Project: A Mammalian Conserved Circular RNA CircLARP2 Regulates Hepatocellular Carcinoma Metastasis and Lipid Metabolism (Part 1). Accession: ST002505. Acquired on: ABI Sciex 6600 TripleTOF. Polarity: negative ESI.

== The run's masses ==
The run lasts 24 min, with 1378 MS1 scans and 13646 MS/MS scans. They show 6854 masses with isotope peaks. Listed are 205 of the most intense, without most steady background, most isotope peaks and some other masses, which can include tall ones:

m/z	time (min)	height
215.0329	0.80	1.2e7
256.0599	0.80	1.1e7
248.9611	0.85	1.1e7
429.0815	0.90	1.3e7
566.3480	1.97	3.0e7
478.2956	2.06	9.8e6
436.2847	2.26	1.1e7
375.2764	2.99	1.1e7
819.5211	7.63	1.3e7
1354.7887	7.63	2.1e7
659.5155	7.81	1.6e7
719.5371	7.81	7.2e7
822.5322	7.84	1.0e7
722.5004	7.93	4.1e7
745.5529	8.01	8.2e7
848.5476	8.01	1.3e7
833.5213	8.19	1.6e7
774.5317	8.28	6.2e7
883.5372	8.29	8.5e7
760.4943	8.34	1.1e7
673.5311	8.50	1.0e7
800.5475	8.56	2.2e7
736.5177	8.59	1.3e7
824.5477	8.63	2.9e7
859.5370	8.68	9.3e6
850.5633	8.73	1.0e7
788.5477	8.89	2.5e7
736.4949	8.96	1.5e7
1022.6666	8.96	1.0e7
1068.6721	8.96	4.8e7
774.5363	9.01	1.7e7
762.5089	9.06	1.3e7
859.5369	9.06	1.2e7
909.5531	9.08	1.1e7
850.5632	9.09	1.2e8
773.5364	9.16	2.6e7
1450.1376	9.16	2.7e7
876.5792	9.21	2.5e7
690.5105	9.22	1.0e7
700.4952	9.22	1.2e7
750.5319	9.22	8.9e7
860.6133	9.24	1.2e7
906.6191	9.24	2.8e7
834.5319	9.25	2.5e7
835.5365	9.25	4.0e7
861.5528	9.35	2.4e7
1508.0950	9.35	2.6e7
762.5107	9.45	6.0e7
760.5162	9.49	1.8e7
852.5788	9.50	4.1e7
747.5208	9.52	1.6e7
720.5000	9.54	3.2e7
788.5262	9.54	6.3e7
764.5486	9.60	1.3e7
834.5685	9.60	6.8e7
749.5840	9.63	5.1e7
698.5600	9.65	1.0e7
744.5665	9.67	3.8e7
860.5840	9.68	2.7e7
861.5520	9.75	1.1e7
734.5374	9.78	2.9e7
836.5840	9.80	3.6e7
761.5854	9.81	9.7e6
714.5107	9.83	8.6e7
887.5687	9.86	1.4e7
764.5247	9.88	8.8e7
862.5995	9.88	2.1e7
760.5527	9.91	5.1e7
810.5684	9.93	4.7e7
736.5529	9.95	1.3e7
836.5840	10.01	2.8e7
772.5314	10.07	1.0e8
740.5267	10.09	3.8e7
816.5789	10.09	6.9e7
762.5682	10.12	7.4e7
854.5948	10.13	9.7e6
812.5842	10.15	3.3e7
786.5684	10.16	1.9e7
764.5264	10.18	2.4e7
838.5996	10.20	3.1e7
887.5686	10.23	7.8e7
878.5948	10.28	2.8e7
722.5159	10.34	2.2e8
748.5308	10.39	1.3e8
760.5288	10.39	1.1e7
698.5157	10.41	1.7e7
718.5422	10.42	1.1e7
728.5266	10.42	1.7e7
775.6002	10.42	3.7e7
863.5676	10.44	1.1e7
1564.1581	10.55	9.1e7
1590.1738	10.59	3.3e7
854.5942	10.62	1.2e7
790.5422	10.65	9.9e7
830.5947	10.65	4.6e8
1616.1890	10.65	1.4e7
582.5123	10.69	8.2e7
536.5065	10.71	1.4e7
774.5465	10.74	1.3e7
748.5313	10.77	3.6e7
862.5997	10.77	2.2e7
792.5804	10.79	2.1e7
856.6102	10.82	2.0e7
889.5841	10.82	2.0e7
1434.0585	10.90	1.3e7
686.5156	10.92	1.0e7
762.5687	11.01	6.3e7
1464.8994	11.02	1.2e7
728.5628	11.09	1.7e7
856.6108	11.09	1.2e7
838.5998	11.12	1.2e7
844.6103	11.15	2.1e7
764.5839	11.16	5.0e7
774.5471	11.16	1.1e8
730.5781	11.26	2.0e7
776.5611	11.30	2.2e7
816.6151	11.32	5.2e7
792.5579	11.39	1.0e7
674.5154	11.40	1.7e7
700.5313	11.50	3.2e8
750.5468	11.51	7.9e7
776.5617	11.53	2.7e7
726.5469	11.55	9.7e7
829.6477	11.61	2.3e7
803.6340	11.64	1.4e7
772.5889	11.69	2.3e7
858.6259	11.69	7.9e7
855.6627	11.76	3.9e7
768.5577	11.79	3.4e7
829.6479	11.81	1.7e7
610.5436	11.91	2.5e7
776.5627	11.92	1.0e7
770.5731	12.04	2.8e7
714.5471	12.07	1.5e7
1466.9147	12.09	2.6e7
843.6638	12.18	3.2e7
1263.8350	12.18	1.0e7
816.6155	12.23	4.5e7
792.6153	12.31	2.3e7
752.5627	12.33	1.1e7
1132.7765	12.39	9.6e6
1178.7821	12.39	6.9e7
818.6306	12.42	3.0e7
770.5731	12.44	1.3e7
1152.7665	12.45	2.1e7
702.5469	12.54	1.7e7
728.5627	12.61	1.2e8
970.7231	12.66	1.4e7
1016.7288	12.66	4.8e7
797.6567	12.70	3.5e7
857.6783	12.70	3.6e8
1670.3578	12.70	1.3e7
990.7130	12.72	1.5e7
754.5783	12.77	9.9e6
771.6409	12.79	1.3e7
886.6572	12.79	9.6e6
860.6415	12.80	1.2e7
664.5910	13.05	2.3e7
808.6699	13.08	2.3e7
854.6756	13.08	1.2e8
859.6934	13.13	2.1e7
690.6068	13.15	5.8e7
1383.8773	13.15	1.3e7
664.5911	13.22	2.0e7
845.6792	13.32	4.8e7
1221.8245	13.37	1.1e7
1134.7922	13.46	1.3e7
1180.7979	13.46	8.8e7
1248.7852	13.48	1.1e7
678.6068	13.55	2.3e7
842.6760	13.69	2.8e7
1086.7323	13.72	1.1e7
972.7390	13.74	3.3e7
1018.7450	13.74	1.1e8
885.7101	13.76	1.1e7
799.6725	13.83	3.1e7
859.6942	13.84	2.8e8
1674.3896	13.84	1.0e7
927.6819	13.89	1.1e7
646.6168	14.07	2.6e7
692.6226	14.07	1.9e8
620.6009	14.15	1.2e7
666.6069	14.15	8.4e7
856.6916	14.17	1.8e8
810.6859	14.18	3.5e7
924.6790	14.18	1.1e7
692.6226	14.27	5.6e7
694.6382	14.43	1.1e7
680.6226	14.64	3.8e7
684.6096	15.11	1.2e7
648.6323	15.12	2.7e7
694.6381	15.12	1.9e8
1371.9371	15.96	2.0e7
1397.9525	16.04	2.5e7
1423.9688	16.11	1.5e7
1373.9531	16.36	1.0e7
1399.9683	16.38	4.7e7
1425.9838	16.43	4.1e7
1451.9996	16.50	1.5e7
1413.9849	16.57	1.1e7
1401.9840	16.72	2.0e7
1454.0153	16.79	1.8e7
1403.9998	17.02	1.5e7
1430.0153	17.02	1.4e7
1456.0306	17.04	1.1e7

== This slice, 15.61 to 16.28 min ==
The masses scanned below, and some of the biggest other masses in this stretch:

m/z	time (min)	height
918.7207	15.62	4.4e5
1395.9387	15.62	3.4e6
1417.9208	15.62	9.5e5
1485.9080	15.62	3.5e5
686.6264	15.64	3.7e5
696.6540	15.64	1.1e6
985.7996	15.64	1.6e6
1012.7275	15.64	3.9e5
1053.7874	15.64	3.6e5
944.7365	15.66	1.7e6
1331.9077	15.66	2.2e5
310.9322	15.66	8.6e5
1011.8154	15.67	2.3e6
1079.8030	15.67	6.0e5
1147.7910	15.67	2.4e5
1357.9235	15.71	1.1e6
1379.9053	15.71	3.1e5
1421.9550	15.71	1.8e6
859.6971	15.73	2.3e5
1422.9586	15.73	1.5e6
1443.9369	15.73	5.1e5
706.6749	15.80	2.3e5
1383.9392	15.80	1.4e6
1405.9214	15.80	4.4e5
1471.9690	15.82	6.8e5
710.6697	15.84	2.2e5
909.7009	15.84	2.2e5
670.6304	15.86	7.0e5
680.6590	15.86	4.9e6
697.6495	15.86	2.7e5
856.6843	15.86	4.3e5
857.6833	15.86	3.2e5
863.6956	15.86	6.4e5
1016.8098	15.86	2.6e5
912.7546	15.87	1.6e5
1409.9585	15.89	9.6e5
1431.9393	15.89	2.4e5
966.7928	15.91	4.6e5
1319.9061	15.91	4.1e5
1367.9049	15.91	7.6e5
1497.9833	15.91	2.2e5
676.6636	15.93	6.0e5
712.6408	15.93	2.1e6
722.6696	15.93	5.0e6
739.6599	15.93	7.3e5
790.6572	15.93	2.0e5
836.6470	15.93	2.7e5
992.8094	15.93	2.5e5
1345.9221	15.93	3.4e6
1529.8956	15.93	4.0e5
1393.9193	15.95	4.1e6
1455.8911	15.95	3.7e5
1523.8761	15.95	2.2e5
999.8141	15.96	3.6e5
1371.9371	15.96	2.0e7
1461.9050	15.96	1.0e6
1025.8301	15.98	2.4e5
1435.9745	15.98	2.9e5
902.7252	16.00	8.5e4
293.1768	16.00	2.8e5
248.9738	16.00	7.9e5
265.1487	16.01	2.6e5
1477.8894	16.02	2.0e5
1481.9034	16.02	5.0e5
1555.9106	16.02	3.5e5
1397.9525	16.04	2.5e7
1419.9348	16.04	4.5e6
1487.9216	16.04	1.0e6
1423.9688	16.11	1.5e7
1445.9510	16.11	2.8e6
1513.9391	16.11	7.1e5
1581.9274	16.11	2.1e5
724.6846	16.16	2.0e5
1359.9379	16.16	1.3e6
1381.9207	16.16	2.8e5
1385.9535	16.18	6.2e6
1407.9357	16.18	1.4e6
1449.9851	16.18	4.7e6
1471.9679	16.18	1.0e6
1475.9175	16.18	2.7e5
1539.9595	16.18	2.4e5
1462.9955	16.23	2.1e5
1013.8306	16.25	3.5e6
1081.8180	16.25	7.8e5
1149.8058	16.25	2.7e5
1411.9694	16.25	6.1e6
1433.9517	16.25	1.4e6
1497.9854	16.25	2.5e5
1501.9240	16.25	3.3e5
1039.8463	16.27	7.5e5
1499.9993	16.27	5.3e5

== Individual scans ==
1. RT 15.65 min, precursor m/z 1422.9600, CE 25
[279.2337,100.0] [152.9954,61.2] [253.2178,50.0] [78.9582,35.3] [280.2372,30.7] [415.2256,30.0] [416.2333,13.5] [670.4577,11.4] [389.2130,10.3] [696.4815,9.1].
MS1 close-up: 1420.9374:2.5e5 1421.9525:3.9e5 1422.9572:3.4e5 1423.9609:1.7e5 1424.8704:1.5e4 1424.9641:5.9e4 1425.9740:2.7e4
Tentative composition C79H139O17P2-. What was isolated is the M+1 isotope of that ion.

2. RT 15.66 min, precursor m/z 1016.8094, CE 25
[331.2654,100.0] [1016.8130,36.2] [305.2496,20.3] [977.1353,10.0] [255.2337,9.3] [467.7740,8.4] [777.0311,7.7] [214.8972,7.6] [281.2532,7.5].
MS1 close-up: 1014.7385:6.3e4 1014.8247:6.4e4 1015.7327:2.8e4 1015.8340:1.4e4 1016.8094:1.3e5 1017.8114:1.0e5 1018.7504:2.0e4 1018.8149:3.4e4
Tentative composition C61H111NO8P-.
Peaks:
255.2337 C16H31O2-
305.2496 C20H33O2-
331.2654 C22H35O2-
1016.8130 C61H111NO8P- (precursor)
Candidates for C61H112NO8P [M-H]-, with the chance of each:
0.07 CCCCCC=CCC=CCC=CCC=CCCCCCC(=O)OC(COC=CCCCCCCCCCCCCCCCC)COP(=O)(O)OCCNC(=O)CCCCCCCCCCCCCCC
0.06 CCCCCC=CCC=CCC=CCC=CCCCCCC(=O)OC(COC=CCCCCCCCCCCCCCC)COP(=O)(O)OCCNC(=O)CCCCCCCCCCCCCCCCC
0.06 CCCCCC=CCC=CCC=CCC=CCCCCCC(=O)OC(COC=CCCCCCCCCCCCCCCCCCCCC)COP(=O)(O)OCCNC(=O)CCCCCCCCCCC
0.05 CCCCCC=CCC=CCC=CCC=CCCCCCC(=O)OC(COC=CCCCCCCCCCCCCCCCCCC)COP(=O)(O)OCCNC(=O)CCCCCCCCCCCCC
0.04 CCCCCC=CCC=CCC=CCC=CCCCCCC(=O)OC(COC=CCCCCCCCCCCCCCCCCCCCCCC)COP(=O)(O)OCCNC(=O)CCCCCCCCC
0.72 none of these

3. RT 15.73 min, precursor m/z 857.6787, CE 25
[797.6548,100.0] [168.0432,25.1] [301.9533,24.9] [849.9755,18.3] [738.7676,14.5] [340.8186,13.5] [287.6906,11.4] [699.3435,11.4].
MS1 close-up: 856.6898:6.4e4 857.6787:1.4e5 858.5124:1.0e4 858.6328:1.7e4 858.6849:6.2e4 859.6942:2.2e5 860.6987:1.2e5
Lipid: SM 42:2;O2 (C47H93N2O6P, [M+HCOO]-).
Peaks:
168.0432 C4H11NO4P-
797.6548 C46H90N2O6P- (loss of C2H4O2)

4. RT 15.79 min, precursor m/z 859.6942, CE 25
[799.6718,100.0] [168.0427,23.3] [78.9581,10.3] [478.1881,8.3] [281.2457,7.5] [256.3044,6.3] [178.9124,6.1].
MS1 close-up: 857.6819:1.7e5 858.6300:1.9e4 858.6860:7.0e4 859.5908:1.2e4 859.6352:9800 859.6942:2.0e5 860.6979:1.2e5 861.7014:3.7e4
Level 3: SM 42:1;O2 | C47H95N2O6P | [M+HCOO]-.
Peaks:
168.0427 C4H11NO4P-
799.6718 C46H92N2O6P- (loss of C2H4O2)

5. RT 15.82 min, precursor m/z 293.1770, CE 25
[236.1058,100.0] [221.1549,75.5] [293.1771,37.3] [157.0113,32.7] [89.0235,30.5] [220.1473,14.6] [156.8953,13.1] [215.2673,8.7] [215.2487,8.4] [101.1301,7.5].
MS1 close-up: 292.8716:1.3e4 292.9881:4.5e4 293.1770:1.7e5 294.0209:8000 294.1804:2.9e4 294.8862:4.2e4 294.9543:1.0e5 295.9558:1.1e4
C17H25O4-; most likely C17H26O4 as [M-H]-. No structure assigned.
Peaks:
220.1473 C14H20O2-•
221.1549 C14H21O2- (loss of C3H4O2)
236.1058 C13H16O4-•
293.1771 C17H25O4- (precursor)

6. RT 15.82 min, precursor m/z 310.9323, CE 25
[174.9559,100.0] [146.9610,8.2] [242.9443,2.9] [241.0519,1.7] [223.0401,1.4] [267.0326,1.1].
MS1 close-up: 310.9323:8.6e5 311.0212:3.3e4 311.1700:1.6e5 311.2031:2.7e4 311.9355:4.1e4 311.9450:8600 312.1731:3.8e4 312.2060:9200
Likely inorganic or metal-containing ion.

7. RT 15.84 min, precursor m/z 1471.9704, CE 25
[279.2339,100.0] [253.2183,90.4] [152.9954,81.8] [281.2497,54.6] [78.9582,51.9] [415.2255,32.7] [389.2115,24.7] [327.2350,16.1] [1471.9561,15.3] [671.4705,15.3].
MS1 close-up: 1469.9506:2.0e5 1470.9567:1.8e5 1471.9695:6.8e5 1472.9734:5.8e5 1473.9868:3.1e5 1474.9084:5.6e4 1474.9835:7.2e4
C83H141O17P2-; most likely C83H142O17P2 as [M-H]-. No structure assigned.
Peaks:
152.9954 C3H6O5P-
253.2183 C16H29O2-
279.2339 C18H31O2-
281.2497 C18H33O2-
389.2115 C19H34O6P-
1471.9561 C83H141O17P2- (precursor)

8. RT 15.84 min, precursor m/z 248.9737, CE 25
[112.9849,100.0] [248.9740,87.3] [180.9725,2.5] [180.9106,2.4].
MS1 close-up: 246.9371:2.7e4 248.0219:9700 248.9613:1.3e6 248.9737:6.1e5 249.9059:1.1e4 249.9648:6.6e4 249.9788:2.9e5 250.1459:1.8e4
Likely inorganic or metal-containing ion. A better scan would help confirm this. The spectrum may be mixed.

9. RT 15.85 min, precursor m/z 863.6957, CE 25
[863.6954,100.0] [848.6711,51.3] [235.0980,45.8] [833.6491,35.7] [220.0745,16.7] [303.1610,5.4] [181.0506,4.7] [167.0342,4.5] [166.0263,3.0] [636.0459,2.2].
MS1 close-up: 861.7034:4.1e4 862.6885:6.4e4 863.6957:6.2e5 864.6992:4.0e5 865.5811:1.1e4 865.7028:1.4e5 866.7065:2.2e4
[M-H]- of C59H92O4; best candidate, uncertain: Ubiquinol, COc1c(O)c(C)c(CC=C(C)CCC=C(C)CCC=C(C)CCC=C(C)CCC=C(C)CCC=C(C)CCC=C(C)CCC=C(C)CCC=C(C)CCC=C(C)C)c(O)c1OC. Class: Prenol lipids.
Peaks:
181.0506 C9H9O4-
220.0745 C12H12O4-•
235.0980 C13H15O4-
303.1610 C18H23O4-
833.6491 C57H85O4- (loss of C2H6)
848.6711 C58H88O4-•
863.6954 C59H91O4- (precursor)
Candidates for C59H92O4 [M-H]-, with the chance of each:
0.58 Ubiquinol, COc1c(O)c(C)c(CC=C(C)CCC=C(C)CCC=C(C)CCC=C(C)CCC=C(C)CCC=C(C)CCC=C(C)CCC=C(C)CCC=C(C)CCC=C(C)C)c(O)c1OC
0.12 COc1c(O)c(C)c2c(c1OC)OC(C)(CCC=C(C)CCC=C(C)CCC=C(C)CCC=C(C)CCC=C(C)CCC=C(C)CCC=C(C)CCC=C(C)CCC=C(C)C)CC2
0.30 none of these

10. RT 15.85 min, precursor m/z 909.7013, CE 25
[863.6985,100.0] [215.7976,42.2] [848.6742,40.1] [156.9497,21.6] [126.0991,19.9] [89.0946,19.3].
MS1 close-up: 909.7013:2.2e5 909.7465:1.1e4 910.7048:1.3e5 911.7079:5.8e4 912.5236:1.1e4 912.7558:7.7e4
Elutes with scan 9, and the two masses fit one molecule, C59H92O4, as [M-H]- there and [M+HCOO]- here. So this ion is probably C60H93O6-.

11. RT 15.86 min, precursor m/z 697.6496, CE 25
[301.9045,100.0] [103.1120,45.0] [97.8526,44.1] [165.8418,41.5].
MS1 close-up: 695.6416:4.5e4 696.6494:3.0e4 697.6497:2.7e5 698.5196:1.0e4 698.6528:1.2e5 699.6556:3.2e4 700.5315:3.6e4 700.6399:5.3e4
Likely inorganic or metal-containing ion.

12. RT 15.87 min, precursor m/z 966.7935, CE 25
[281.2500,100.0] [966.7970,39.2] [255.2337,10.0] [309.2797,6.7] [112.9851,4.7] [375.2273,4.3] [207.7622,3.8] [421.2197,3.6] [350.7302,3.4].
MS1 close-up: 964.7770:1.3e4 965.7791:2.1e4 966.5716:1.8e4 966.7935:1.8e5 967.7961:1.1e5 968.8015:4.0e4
C57H109NO8P-; most likely C57H110NO8P as [M-H]-. No structure assigned. Class: Glycerophospholipids.
Peaks:
255.2337 C16H31O2-
281.2500 C18H33O2-
966.7970 C57H109NO8P- (precursor)
Candidates for C57H110NO8P [M-H]-, with the chance of each:
0.27 CCCCCCC=CCCCCCCCCCC(=O)OC(COC=CCCCCCCCCCCCCCCCC)COP(=O)(O)OCCNC(=O)CCCCCCCCCCCCCCC
0.73 none of these

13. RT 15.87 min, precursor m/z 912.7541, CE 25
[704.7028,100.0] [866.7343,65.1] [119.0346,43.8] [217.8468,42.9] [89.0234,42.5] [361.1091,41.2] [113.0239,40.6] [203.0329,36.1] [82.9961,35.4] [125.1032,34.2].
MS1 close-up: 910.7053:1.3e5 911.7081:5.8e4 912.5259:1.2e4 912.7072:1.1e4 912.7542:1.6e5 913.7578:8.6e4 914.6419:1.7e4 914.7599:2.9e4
Tentative composition C53H102NO10-.

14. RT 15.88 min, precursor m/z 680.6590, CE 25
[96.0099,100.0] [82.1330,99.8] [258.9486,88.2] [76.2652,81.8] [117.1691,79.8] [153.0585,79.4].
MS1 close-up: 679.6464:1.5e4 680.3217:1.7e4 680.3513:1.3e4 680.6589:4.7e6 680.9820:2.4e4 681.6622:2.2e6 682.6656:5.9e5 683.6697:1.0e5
Tentative composition C43H86NO4-. A better scan would help confirm this. Some main peaks are unassigned, so the spectrum may be mixed.

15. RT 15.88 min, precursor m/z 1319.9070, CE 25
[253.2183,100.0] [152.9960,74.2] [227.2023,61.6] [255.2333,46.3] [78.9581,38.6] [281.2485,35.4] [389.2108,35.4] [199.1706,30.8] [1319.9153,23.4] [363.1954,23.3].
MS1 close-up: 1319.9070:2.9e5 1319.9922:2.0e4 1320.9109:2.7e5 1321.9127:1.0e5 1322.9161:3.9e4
Probably CL 62:2, C71H134O17P2, as [M-H]-.
Peaks:
152.9960 C3H6O5P-
199.1706 C12H23O2-
227.2023 C14H27O2-
253.2183 C16H29O2-
255.2333 C16H31O2-
363.1954 C17H32O6P-
389.2108 C19H34O6P-
1319.9153 C71H133O17P2- (precursor)

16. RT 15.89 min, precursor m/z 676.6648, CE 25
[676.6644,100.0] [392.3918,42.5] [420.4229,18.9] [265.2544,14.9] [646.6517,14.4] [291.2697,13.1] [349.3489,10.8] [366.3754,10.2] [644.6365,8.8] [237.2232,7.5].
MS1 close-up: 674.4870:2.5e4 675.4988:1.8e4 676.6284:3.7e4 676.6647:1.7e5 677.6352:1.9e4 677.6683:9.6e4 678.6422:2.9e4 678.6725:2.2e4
A weak lead: Cer 44:1;O2, C44H87NO3, [M-H]-.
Peaks:
237.2232 C16H29O-
265.2544 C18H33O-
291.2697 C20H35O-
349.3489 C24H45O-
366.3754 C24H48NO-
392.3918 C26H50NO-
420.4229 C28H54NO-
644.6365 C43H82NO2- (loss of CH4O)
646.6517 C43H84NO2- (loss of CH2O)
676.6644 C44H86NO3- (precursor)

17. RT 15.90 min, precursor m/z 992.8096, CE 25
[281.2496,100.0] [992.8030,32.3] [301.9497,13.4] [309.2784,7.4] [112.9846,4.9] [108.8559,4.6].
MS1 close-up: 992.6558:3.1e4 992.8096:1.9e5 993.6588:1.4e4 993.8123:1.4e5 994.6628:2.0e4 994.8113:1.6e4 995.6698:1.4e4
Tentative composition C59H111NO8P-. Class: Glycerophospholipids.
Peaks:
281.2496 C18H33O2-
992.8030 C59H111NO8P- (precursor)

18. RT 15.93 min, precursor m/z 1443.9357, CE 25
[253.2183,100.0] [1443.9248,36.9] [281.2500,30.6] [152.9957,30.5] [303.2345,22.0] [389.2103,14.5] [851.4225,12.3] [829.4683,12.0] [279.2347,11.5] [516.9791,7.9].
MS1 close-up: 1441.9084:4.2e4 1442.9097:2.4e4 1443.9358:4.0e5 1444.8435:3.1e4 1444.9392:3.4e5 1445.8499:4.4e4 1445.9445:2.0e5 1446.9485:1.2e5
Tentative composition C79H138NaO17P2-. Another ion of the same compound would help confirm this.
Peaks:
253.2183 C16H29O2-
279.2347 C18H31O2-
281.2500 C18H33O2-
303.2345 C20H31O2-
1443.9248 C79H138NaO17P2- (precursor)

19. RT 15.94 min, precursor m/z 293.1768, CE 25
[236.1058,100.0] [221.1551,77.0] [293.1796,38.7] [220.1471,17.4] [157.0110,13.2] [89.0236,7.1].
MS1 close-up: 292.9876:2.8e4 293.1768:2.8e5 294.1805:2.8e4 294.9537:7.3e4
C17H25O4-; most likely C17H26O4 as [M-H]-. No structure assigned.
Peaks:
220.1471 C14H20O2-•
221.1551 C14H21O2- (loss of C3H4O2)
236.1058 C13H16O4-•
293.1796 C17H25O4- (precursor)
Candidates for C17H26O4 [M-H]-, with the chance of each:
0.18 CC(C)(C)C1=CC(O)(CCC(=O)O)C=C(C(C)(C)C)C1=O
0.04 CCOC(=O)C1=CC(O)(C(C)(C)C)C(=O)C(C(C)(C)C)=C1
0.04 (3,5-ditert-butyl-4-hydroxyphenyl) 3-hydroxypropanoate, CC(C)(C)c1cc(OC(=O)CCO)cc(C(C)(C)C)c1O
0.74 none of these

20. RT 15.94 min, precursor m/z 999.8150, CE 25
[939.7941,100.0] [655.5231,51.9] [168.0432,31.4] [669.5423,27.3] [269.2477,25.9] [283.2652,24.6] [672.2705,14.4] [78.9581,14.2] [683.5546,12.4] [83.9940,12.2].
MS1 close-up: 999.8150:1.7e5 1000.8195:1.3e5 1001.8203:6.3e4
C57H112N2O9P-; most likely C56H111N2O7P as [M+HCOO]-. No structure assigned.

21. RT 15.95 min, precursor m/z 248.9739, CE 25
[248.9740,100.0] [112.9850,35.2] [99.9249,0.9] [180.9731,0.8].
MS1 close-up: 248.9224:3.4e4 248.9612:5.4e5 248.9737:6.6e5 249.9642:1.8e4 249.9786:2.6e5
Likely inorganic or metal-containing ion. A better scan would help confirm this.

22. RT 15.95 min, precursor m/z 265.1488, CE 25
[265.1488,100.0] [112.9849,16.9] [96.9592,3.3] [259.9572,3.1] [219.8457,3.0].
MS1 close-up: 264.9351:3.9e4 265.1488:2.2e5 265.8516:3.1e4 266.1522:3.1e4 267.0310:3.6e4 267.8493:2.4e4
Tentative composition C12H25O4S-.

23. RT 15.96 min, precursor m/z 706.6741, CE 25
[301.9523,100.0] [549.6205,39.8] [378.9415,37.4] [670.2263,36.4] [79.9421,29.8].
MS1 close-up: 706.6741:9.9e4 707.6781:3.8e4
Tentative composition C45H88NO4-. Another ion of the same compound would help confirm this. Some main peaks are unassigned, so the spectrum may be mixed.

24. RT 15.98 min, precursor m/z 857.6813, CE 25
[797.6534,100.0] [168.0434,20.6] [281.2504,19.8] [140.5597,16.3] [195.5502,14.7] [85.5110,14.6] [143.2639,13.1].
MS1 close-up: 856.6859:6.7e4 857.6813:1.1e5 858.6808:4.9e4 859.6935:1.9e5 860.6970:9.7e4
The ion is C48H94N2O8P-.

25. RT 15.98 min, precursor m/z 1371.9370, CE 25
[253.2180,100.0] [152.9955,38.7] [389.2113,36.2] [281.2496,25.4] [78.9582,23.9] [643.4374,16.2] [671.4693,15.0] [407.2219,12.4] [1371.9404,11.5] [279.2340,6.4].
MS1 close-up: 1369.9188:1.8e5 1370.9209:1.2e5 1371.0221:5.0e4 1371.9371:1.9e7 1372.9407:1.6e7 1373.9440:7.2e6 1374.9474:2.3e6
Tentative composition C75H137O17P2-.
Peaks:
152.9955 C3H6O5P-
253.2180 C16H29O2-
279.2340 C18H31O2-
281.2496 C18H33O2-
389.2113 C19H34O6P-
407.2219 C19H36O7P-
1371.9404 C75H137O17P2- (precursor)

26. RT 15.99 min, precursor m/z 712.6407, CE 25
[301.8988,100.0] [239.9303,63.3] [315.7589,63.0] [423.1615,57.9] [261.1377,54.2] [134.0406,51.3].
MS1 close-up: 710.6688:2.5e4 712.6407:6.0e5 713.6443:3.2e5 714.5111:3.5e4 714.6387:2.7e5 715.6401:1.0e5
Comes out with scan 16, and the two masses fit one molecule, C44H87NO3, as [M-H]- there and [M+Cl]- here. The ion is then C44H87ClNO3-.

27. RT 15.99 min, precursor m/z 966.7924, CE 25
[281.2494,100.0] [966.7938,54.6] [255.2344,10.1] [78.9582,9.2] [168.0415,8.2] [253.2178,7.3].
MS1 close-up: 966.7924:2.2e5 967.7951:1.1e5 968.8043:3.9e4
C57H109NO8P-; most likely C57H110NO8P as [M-H]-. No structure assigned. Class: Glycerophospholipids.
Peaks:
253.2178 C16H29O2-
255.2344 C16H31O2-
281.2494 C18H33O2-
966.7938 C57H109NO8P- (precursor)
Candidates for C57H110NO8P [M-H]-, with the chance of each:
0.15 CCCCCCCCC=CCCCCCCCC(=O)OC(COC=CCCCCCCCCCCCCCC)COP(=O)(O)OCCNC(=O)CCCCCCCCCCCCCCCCC
0.07 CCCCCCC=CCCCCCCCCCC(=O)OC(COC=CCCCCCCCCCCCCCCCC)COP(=O)(O)OCCNC(=O)CCCCCCCCCCCCCCC
0.03 CCCCCCCCC=CCCCCCCCC(=O)OC(COC=CCCCCCCCCCCCCCCCCCC)COP(=O)(O)OCCNC(=O)CCCCCCCCCCCCC
0.75 none of these

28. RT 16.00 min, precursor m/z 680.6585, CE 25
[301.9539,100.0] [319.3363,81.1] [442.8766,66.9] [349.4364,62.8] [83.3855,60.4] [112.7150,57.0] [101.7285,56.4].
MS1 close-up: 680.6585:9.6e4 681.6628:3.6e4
Tentative composition C43H86NO4-. A better scan would help confirm this. Some main peaks are unassigned, so the spectrum may be mixed.

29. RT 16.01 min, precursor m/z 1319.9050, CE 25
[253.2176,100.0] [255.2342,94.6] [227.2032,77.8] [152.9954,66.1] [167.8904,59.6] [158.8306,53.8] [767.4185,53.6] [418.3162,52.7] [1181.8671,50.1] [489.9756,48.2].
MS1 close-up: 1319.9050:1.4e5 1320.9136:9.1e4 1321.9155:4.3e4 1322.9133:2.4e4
Probably CL 62:2, C71H134O17P2, as [M-H]-. A better scan would help confirm this.
Peaks:
152.9954 C3H6O5P-
227.2032 C14H27O2-
253.2176 C16H29O2-
255.2342 C16H31O2-

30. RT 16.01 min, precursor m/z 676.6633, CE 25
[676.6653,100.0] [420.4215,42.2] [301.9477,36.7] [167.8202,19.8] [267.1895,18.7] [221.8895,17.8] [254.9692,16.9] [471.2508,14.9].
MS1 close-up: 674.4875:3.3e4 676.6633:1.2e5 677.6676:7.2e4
A weak lead: Cer 44:1;O2, C44H87NO3, [M-H]-.

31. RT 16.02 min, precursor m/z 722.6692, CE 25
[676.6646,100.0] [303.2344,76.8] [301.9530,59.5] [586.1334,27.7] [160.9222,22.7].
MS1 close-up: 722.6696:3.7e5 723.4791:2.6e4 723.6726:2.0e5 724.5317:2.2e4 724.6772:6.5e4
Appears at about the same time as scan 16, and the two masses fit one molecule, C44H87NO3, as [M-H]- there and [M+HCOO]- here. So this ion is probably C45H88NO5-.
Peaks:
303.2344 C20H31O2-
676.6646 C44H86NO3- (loss of CH2O2)

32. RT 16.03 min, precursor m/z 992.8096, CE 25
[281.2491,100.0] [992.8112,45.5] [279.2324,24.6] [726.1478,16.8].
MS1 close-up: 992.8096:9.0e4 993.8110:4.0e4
Tentative composition C59H111NO8P-.
Peaks:
281.2491 C18H33O2-
992.8112 C59H111NO8P- (precursor)

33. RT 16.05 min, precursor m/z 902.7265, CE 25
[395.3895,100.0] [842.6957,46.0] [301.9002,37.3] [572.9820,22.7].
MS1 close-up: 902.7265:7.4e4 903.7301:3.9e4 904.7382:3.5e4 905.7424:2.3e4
Tentative composition C51H101NO9P-. A better scan would help confirm this.

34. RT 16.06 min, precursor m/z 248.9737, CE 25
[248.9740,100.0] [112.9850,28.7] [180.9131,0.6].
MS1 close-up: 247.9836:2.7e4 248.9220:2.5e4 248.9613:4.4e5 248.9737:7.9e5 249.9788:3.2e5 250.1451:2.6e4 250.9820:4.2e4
Likely inorganic or metal-containing ion. A better scan would help confirm this.

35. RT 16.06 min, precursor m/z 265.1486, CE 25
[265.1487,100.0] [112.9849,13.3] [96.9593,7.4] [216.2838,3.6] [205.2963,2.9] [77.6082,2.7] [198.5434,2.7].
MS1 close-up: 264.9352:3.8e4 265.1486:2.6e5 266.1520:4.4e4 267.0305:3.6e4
The ion is C12H25O4S-.

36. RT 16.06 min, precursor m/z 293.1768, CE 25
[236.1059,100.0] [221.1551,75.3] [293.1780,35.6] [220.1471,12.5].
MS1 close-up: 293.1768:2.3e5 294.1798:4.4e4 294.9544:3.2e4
C17H25O4-; most likely C17H26O4 as [M-H]-. No structure assigned.
Peaks:
220.1471 C14H20O2-•
221.1551 C14H21O2- (loss of C3H4O2)
236.1059 C13H16O4-•
293.1780 C17H25O4- (precursor)
Candidates for C17H26O4 [M-H]-, with the chance of each:
0.19 CC(C)(C)C1=CC(O)(CCC(=O)O)C=C(C(C)(C)C)C1=O
0.04 CCOC(=O)C1=CC(O)(C(C)(C)C)C(=O)C(C(C)(C)C)=C1
0.04 (3,5-ditert-butyl-4-hydroxyphenyl) 3-hydroxypropanoate, CC(C)(C)c1cc(OC(=O)CCO)cc(C(C)(C)C)c1O
0.73 none of these

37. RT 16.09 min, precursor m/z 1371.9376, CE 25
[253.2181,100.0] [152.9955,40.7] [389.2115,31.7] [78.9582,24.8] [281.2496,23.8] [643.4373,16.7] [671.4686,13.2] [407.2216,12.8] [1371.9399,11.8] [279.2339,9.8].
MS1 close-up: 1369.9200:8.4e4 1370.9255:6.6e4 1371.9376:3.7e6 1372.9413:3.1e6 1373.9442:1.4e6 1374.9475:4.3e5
Tentative composition C75H137O17P2-.
Peaks:
152.9955 C3H6O5P-
253.2181 C16H29O2-
279.2339 C18H31O2-
281.2496 C18H33O2-
389.2115 C19H34O6P-
407.2216 C19H36O7P-
1371.9399 C75H137O17P2- (precursor)

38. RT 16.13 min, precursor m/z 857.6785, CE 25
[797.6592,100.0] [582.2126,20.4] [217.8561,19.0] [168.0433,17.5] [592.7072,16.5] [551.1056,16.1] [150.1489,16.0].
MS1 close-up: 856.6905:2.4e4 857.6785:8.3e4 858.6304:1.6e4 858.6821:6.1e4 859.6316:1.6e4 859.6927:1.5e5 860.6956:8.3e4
SM 42:2;O2, C47H93N2O6P, [M+HCOO]-; sphingomyelin by its class-specific fragments. Only the total of carbons and double bonds is known.
Peaks:
168.0433 C4H11NO4P-

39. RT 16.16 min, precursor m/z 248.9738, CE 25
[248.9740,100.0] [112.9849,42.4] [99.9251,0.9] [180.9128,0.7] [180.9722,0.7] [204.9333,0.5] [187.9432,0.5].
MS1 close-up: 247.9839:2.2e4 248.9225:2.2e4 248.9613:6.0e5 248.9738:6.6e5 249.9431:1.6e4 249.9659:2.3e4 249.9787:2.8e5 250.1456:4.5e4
Likely inorganic or metal-containing ion. A better scan would help confirm this.

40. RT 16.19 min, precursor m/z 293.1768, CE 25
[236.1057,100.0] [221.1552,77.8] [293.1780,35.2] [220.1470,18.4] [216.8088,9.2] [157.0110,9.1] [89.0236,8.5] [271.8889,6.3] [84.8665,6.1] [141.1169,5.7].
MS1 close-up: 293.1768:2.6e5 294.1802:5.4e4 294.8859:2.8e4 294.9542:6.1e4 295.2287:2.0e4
C17H25O4-; most likely C17H26O4 as [M-H]-. No structure assigned.
Peaks:
220.1470 C14H20O2-•
221.1552 C14H21O2- (loss of C3H4O2)
236.1057 C13H16O4-•
293.1780 C17H25O4- (precursor)
Candidates for C17H26O4 [M-H]-, with the chance of each:
0.18 CC(C)(C)C1=CC(O)(CCC(=O)O)C=C(C(C)(C)C)C1=O
0.04 CCOC(=O)C1=CC(O)(C(C)(C)C)C(=O)C(C(C)(C)C)=C1
0.04 (3,5-ditert-butyl-4-hydroxyphenyl) 3-hydroxypropanoate, CC(C)(C)c1cc(OC(=O)CCO)cc(C(C)(C)C)c1O
0.74 none of these

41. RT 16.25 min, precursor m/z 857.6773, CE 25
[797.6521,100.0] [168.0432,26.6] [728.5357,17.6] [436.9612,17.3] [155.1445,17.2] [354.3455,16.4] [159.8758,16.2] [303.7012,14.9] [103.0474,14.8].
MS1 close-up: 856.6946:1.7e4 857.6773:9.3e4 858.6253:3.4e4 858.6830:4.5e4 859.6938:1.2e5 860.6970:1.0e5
[M+HCOO]- of SM 42:2;O2, C47H93N2O6P (rule-based lipid annotation). Sum composition; the individual chains are not resolved.
Peaks:
155.1445 C10H19O-
168.0432 C4H11NO4P-

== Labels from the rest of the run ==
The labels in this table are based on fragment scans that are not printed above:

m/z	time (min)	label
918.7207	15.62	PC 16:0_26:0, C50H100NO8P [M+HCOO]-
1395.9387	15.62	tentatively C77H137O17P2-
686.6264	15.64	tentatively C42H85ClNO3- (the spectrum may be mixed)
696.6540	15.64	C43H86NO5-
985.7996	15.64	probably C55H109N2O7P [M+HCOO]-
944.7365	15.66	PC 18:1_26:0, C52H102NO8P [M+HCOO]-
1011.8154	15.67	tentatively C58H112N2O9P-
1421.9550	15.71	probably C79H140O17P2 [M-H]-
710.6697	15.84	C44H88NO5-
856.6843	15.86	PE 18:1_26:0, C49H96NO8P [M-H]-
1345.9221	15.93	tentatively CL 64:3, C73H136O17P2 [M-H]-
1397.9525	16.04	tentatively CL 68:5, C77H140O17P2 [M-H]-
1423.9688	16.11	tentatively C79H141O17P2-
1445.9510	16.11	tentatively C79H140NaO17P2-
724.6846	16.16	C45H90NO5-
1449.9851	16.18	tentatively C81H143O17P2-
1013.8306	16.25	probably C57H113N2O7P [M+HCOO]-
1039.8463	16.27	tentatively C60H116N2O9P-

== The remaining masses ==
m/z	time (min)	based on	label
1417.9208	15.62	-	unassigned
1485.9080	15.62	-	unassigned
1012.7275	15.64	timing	probably [M+HCOO+HCOONa]- of the molecule that gives 944.7365 (PC 18:1_26:0)
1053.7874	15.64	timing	probably [M+HCOO+HCOONa]- of the molecule that gives 985.7996 (C55H109N2O7P)
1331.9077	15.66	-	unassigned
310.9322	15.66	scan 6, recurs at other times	probably an inorganic or metal-containing ion (perhaps background, or a peak's tail)
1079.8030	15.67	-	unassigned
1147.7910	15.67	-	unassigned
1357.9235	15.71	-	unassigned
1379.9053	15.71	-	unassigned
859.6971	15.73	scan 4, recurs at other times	SM 42:1;O2, C47H95N2O6P [M+HCOO]- (perhaps background, or a peak's tail)
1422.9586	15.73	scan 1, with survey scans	probably an isotope peak of 1421.9550
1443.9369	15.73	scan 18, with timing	probably [M+Na-2H]- of the molecule that gives 1421.9550 (C79H140O17P2)
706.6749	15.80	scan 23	tentatively C45H88NO4- (the spectrum may be mixed)
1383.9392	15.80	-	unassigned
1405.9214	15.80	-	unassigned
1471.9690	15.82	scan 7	probably C83H142O17P2 [M-H]-
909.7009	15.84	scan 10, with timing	probably [M+HCOO]- of the molecule that gives 863.6956 (tentatively Ubiquinol)
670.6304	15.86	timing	probably [M+Cl]- of the molecule that gives 680.6590 (tentatively C42H85NO2)
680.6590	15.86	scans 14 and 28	tentatively C43H86NO4- (the spectrum may be mixed), which with 670.6304 and 697.6495 fits [M+HCOO]- of C42H85NO2
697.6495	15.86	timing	probably [M+NO3]- of the molecule that gives 680.6590 (tentatively C42H85NO2)
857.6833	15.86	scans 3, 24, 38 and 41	SM 42:2;O2, C47H93N2O6P [M+HCOO]-
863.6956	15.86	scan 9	tentatively Ubiquinol, C59H92O4 [M-H]-
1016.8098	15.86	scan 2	tentatively C61H111NO8P-
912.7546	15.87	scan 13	tentatively C53H102NO10-
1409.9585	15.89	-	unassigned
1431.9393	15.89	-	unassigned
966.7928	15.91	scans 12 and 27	probably C57H110NO8P [M-H]-
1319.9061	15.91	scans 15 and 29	likely CL 62:2, C71H134O17P2 [M-H]-
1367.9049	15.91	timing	probably [M+Na-2H]- of the molecule that gives 1345.9221 (tentatively CL 64:3)
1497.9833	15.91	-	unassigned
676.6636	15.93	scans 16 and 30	tentatively Cer 44:1;O2, C44H87NO3 [M-H]-
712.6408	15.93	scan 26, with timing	probably [M+Cl]- of the molecule that gives 676.6636 (tentatively Cer 44:1;O2)
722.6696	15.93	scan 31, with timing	probably [M+HCOO]- of the molecule that gives 676.6636 (tentatively Cer 44:1;O2)
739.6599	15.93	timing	probably [M+NO3]- of the molecule that gives 676.6636 (tentatively Cer 44:1;O2)
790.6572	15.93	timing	probably [M+CF3COO]- of the molecule that gives 676.6636 (tentatively Cer 44:1;O2)
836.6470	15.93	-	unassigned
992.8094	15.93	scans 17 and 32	tentatively C59H111NO8P-
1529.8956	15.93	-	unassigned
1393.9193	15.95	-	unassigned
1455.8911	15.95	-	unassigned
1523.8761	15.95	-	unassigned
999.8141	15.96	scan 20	probably C56H111N2O7P [M+HCOO]-
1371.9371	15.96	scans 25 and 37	tentatively C75H137O17P2-
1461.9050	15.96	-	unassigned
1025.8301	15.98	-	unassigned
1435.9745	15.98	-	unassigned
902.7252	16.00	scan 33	tentatively C51H101NO9P-
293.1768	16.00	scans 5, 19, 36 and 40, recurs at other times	probably C17H26O4 [M-H]- (perhaps background, or a peak's tail)
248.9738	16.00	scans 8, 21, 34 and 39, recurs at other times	probably an inorganic or metal-containing ion (perhaps background, or a peak's tail)
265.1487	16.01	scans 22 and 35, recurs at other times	tentatively C12H25O4S- (perhaps background, or a peak's tail)
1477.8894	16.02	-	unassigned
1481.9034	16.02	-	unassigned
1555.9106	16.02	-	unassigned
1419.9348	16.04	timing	probably [M+Na-2H]- of the molecule that gives 1397.9525 (tentatively CL 68:5)
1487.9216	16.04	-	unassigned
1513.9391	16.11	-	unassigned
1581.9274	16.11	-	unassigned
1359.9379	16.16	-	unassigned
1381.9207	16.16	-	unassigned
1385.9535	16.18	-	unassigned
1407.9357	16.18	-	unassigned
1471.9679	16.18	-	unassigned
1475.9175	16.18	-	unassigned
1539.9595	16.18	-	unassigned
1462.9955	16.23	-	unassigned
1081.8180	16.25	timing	probably [M+HCOO+HCOONa]- of the molecule that gives 1013.8306 (C57H113N2O7P)
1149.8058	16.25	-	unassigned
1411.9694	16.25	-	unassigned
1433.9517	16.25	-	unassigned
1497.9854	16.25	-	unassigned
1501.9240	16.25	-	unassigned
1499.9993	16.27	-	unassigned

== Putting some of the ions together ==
- At 15.64 min, 2 masses probably come from one molecule, C55H109N2O7P: 985.7996 [M+HCOO]- and 1053.7874 [M+HCOO+HCOONa]-.
- At 15.66 min, 2 masses probably come from one molecule, PC 18:1_26:0 (C52H102NO8P): 944.7365 [M+HCOO]- and 1012.7275 [M+HCOO+HCOONa]-.
- At 15.71 min, 2 masses probably come from one molecule, C79H140O17P2: 1421.9550 [M-H]- and 1443.9369 [M+Na-2H]-.
- At 15.86 min, 2 masses probably come from one molecule, tentatively Ubiquinol (C59H92O4): 863.6956 [M-H]- and 909.7009 [M+HCOO]-.
- At 15.86 min, 3 masses probably come from one molecule, C42H85NO2: 680.6590 [M+HCOO]-, 670.6304 [M+Cl]- and 697.6495 [M+NO3]-.
- At 15.93 min, 5 masses probably come from one molecule, tentatively Cer 44:1;O2 (C44H87NO3): 676.6636 [M-H]-, 722.6696 [M+HCOO]-, 712.6408 [M+Cl]-, 739.6599 [M+NO3]- and 790.6572 [M+CF3COO]-.
- At 15.93 min, 2 masses probably come from one molecule, tentatively CL 64:3 (C73H136O17P2): 1345.9221 [M-H]- and 1367.9049 [M+Na-2H]-.
- At 16.04 min, 2 masses probably come from one molecule, tentatively CL 68:5 (C77H140O17P2): 1397.9525 [M-H]- and 1419.9348 [M+Na-2H]-.
- At 16.25 min, 2 masses probably come from one molecule, C57H113N2O7P: 1013.8306 [M+HCOO]- and 1081.8180 [M+HCOO+HCOONa]-.